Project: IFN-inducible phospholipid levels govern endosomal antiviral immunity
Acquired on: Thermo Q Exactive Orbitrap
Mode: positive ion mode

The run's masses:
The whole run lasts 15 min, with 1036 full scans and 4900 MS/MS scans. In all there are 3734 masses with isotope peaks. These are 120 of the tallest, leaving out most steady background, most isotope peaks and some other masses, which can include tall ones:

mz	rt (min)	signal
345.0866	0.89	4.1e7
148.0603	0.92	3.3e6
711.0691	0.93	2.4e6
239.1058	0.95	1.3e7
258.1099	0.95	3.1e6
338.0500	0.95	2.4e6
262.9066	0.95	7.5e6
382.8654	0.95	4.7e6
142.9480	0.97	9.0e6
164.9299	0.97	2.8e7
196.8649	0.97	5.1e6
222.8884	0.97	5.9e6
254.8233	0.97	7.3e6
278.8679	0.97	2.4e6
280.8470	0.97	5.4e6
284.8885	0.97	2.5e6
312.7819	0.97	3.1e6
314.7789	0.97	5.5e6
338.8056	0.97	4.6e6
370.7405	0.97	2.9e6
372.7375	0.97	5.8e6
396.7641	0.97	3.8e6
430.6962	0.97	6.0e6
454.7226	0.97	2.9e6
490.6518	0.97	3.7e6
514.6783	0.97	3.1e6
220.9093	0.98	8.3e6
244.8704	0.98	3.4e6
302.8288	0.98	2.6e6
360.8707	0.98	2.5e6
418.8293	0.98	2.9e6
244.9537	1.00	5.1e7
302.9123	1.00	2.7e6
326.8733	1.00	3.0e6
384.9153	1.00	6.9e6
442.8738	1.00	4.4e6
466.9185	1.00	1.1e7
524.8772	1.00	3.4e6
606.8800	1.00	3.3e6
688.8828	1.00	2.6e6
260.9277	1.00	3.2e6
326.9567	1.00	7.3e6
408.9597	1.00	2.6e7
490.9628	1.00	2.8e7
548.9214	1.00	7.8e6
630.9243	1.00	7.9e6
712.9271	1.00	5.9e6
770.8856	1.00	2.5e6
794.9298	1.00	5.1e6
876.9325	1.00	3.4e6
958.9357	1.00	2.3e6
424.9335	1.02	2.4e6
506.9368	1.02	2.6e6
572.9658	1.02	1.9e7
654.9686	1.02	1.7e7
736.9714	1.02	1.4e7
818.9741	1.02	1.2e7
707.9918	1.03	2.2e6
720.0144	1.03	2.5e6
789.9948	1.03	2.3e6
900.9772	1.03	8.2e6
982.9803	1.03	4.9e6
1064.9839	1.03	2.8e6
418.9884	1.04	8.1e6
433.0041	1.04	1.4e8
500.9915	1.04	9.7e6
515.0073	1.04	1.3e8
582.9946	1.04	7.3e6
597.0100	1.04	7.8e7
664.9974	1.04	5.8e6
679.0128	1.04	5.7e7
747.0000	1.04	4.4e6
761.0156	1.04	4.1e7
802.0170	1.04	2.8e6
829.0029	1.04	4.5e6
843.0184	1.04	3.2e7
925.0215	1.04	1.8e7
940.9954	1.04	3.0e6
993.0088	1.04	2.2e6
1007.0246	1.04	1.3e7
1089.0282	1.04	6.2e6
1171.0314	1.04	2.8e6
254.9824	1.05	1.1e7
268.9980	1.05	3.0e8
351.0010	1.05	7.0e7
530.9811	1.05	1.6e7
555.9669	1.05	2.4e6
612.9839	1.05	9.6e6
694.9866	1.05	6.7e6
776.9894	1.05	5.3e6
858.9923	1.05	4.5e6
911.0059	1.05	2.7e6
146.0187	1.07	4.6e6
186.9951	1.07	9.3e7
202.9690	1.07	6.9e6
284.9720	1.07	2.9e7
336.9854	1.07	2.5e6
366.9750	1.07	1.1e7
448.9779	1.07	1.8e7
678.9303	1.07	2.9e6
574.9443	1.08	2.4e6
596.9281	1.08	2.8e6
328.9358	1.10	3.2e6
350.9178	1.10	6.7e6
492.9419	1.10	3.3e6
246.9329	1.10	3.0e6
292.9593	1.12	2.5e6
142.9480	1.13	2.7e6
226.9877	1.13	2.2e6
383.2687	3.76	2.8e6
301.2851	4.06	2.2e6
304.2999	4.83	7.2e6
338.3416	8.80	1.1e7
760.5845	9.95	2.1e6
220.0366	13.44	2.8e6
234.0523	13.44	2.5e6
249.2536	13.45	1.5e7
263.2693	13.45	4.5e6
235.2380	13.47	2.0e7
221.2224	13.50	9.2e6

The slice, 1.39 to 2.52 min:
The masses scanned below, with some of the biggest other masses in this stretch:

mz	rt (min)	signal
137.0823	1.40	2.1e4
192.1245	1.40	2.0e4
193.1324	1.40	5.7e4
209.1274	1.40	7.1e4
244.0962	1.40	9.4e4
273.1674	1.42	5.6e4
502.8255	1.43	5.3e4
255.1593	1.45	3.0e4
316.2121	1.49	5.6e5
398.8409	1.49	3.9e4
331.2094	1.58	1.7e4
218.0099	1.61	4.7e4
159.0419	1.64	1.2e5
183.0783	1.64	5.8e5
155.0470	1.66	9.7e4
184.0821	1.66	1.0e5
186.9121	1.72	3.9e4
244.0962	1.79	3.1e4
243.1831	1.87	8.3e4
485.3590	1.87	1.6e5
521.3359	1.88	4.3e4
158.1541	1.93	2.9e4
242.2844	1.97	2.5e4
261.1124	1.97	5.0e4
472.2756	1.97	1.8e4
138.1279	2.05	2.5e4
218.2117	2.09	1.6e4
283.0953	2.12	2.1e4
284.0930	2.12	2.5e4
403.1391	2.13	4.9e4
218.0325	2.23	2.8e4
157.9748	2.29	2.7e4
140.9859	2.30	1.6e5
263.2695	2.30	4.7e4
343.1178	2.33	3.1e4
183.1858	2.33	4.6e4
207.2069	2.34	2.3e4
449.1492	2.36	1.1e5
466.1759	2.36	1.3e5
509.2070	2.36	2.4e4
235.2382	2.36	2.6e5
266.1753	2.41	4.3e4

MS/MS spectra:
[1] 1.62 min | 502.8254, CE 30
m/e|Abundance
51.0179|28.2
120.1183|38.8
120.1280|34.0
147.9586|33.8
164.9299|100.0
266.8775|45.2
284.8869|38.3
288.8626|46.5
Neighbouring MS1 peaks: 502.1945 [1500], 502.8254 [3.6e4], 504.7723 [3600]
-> Reads as inorganic or metal-containing ion. Confidence 0.65.

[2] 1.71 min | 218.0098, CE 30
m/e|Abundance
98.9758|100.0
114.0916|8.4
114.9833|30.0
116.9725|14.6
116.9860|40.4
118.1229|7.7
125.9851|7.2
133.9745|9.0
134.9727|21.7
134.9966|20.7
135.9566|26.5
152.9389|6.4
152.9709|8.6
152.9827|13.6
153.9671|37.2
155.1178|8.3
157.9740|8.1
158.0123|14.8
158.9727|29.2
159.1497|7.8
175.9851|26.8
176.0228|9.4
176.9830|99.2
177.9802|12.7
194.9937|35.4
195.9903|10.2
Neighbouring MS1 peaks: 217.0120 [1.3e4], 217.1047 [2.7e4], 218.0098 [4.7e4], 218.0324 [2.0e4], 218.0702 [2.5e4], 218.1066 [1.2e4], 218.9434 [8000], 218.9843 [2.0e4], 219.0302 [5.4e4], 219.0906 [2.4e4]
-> Reads as inorganic or metal-containing ion. Confidence 0.80. The spectrum may be mixed.

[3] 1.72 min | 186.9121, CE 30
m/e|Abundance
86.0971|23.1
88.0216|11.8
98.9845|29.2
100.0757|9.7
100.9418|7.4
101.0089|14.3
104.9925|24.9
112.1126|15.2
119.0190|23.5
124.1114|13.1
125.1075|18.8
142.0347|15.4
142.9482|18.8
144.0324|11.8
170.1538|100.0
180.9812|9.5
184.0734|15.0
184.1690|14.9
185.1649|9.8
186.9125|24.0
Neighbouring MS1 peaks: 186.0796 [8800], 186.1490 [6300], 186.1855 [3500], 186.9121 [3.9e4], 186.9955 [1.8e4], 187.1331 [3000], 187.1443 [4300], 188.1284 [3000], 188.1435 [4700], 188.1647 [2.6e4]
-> No formula scored well. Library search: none. The spectrum may be mixed.

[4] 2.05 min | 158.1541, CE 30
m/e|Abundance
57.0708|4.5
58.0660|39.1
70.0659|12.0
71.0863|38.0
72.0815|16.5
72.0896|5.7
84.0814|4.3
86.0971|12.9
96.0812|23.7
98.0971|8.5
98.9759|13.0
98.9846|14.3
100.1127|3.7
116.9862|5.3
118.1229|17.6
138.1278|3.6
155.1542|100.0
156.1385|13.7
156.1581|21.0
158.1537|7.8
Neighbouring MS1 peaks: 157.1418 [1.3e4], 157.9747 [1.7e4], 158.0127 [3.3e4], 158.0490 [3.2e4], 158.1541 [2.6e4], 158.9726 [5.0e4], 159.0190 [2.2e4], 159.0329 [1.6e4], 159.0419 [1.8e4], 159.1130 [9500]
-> Ion C9H20NO+, likely [M+H]+ of C9H19NO; structure open. The spectrum may be mixed.

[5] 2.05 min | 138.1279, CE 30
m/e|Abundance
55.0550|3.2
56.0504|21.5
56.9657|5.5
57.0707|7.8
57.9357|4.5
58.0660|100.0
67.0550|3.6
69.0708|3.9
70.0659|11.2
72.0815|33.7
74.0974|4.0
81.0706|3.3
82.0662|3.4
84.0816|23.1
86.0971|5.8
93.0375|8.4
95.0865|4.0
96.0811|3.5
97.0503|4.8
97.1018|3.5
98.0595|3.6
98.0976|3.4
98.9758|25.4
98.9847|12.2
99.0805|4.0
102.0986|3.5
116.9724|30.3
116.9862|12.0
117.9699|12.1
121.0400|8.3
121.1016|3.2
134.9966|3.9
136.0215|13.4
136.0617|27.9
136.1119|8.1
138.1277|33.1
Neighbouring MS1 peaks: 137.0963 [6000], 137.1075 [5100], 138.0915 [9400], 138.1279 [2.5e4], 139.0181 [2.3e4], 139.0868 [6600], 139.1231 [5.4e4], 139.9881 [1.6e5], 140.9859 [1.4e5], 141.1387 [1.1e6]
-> Ion formula probably C9H16N+. This scan alone may not settle the call. Confidence 0.88.
Fragment ions:
56.0504 = C3H6N+ loss of C6H10
57.0707 = C4H9+ loss of C5H7N
58.0660 = C3H8N+ loss of C6H8
70.0659 = C4H8N+ loss of C5H8
72.0815 = C4H10N+ loss of C5H6
84.0816 = C5H10N+ loss of C4H6
86.0971 = C5H12N+ loss of C4H4
138.1277 = C9H16N+ (precursor)

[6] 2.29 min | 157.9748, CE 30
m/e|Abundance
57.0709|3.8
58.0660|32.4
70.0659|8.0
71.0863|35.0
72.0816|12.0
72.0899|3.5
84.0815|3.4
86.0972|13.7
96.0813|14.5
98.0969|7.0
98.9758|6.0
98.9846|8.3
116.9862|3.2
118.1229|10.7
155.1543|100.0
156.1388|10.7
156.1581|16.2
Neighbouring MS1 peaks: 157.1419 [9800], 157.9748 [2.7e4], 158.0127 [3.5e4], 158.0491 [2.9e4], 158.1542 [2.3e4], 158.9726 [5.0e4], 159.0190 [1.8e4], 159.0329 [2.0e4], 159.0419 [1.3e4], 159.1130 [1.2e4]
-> No formula scored well. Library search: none. The spectrum may be mixed.

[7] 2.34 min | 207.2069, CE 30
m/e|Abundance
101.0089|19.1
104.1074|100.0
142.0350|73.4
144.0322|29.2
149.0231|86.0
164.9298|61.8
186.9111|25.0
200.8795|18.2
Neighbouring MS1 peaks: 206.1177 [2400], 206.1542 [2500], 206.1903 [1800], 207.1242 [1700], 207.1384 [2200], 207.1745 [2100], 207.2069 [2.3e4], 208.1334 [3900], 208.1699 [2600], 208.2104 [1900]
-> Ion formula probably C10H27N2O2+. Much of the strong signal is not assigned to this ion.

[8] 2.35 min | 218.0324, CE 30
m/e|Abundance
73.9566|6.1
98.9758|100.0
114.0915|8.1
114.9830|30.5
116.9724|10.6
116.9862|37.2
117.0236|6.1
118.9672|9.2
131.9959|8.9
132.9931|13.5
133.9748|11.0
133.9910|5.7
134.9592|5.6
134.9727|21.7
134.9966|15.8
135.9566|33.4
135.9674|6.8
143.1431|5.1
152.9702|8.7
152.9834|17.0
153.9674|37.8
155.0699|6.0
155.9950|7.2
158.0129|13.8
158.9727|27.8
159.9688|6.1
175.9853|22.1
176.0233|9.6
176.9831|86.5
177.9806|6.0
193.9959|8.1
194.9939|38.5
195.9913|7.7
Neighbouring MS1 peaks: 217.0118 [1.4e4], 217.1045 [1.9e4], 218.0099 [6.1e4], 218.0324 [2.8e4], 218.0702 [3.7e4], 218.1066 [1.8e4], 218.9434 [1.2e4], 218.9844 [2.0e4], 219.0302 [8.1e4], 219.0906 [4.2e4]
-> Reads as inorganic or metal-containing ion. Confidence 0.80. The spectrum may be mixed.

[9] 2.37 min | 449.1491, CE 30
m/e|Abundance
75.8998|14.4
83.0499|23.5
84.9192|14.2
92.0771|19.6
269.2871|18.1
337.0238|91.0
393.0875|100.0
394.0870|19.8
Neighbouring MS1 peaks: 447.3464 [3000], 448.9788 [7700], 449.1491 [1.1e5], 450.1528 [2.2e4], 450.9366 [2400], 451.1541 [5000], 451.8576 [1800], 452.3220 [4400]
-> Neutral losses: C4H8 to 393.0875. By mass alone: 83.0499 C5H7O+. No formula scored well. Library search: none.

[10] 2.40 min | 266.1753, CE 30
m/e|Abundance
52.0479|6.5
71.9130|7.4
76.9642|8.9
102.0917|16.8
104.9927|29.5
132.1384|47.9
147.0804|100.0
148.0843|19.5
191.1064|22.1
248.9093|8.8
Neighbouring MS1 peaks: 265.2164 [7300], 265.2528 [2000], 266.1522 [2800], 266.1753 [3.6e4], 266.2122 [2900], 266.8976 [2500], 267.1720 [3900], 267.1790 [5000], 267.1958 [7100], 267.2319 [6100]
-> Ion formula probably C15H24NO3+. Confidence 0.58.
Fragment ions:
102.0917 = C5H12NO+
132.1384 = C7H18NO+
147.0804 = C10H11O+

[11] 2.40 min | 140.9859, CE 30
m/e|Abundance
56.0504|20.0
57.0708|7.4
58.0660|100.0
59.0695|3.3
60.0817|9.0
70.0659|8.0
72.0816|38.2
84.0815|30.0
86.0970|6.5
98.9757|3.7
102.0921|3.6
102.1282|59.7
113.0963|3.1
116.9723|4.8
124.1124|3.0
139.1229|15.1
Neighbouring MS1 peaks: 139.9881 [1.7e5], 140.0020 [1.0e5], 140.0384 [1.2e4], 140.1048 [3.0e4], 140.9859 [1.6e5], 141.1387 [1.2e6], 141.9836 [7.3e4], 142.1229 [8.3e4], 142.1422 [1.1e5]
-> No formula scored well. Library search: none. The spectrum may be mixed.

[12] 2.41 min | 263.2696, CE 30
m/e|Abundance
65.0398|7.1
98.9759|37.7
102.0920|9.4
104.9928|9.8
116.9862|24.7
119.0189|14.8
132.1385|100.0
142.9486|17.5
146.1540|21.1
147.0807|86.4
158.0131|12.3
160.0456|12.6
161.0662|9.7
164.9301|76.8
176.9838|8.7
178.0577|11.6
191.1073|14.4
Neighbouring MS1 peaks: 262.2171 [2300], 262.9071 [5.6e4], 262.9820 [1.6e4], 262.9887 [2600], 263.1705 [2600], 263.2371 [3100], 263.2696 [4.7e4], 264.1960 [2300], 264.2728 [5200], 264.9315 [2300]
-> Ion formula probably C14H35N2O2+. This ion alone may not settle the call. Much of the strong signal is not assigned to this ion. The spectrum may be mixed.

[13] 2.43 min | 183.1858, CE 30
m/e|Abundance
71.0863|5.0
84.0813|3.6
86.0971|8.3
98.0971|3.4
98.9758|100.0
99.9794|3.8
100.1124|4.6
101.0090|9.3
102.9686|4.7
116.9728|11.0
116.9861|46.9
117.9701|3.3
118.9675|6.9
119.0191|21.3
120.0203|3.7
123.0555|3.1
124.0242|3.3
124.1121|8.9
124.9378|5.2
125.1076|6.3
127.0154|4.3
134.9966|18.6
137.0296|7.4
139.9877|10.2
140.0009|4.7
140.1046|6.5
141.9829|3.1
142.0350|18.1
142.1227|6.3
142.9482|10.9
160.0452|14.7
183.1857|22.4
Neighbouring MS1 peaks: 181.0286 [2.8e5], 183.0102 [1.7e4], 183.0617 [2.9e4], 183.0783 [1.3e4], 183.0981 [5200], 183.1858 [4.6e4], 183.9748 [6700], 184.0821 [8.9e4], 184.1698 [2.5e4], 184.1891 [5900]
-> Ion formula probably C11H23N2+. This spectrum alone may not be enough to confirm it. Much of the strong signal is not assigned to this ion. The spectrum may be mixed.

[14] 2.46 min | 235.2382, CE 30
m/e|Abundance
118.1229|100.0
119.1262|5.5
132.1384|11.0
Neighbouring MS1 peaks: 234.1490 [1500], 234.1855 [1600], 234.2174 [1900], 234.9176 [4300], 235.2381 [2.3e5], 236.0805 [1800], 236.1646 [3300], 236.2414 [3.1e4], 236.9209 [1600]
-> Ion formula probably C12H31N2O2+. This spectrum alone may not be enough to confirm it. Confidence 0.67.
Fragment ions:
118.1229 = C6H16NO+
132.1384 = C7H18NO+

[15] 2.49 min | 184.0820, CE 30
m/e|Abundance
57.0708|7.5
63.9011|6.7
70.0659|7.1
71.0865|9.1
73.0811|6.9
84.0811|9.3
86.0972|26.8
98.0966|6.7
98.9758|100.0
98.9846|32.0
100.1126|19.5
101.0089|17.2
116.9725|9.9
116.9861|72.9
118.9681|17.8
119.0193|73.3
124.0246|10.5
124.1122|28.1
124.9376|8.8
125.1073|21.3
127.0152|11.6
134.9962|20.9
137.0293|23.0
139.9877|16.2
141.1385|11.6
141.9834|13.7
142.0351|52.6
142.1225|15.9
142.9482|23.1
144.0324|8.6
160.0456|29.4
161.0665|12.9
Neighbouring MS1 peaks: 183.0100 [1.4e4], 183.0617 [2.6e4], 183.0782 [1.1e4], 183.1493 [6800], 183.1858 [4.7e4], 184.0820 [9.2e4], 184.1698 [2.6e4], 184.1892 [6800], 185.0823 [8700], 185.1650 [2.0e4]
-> Neutral losses: C3H6 to 142.0351. No formula scored well. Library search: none.

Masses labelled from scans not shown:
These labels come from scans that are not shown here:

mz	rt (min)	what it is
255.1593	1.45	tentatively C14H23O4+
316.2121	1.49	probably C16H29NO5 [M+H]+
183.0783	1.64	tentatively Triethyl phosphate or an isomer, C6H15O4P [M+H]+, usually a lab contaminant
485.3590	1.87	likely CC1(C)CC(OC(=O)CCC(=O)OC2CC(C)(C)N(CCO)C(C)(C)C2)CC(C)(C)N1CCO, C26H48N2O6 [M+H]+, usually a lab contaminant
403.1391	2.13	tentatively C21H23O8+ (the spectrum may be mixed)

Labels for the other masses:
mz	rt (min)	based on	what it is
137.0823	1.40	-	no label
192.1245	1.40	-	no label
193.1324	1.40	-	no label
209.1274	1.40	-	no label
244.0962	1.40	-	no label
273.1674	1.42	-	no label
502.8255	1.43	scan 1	probably an inorganic or metal-containing ion
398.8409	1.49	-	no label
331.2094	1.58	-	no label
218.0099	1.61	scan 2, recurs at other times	probably an inorganic or metal-containing ion (perhaps background, or a peak's tail)
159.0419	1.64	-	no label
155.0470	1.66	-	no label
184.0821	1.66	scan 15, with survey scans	probably an isotope peak of 183.0783
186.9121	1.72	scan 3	no label
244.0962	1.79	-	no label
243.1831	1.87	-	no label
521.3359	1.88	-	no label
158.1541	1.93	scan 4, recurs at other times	probably C9H19NO [M+H]+ (the spectrum may be mixed) (perhaps background, or a peak's tail)
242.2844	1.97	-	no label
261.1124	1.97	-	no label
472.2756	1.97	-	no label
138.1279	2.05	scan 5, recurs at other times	tentatively C9H16N+ (perhaps background, or a peak's tail)
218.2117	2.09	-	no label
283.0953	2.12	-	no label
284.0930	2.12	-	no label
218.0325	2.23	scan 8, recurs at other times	probably an inorganic or metal-containing ion (perhaps background, or a peak's tail)
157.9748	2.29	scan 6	no label
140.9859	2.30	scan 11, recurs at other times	no label (perhaps background, or a peak's tail)
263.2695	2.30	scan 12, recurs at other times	tentatively C14H35N2O2+ (the spectrum may be mixed) (perhaps background, or a peak's tail)
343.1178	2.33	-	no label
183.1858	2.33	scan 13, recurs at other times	tentatively C11H23N2+ (the spectrum may be mixed) (perhaps background, or a peak's tail)
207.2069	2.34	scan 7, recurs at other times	tentatively C10H27N2O2+ (the spectrum may be mixed) (perhaps background, or a peak's tail)
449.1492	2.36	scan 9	no label
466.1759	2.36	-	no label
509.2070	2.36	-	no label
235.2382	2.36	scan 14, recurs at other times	tentatively C12H31N2O2+ (perhaps background, or a peak's tail)
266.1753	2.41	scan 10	tentatively C15H24NO3+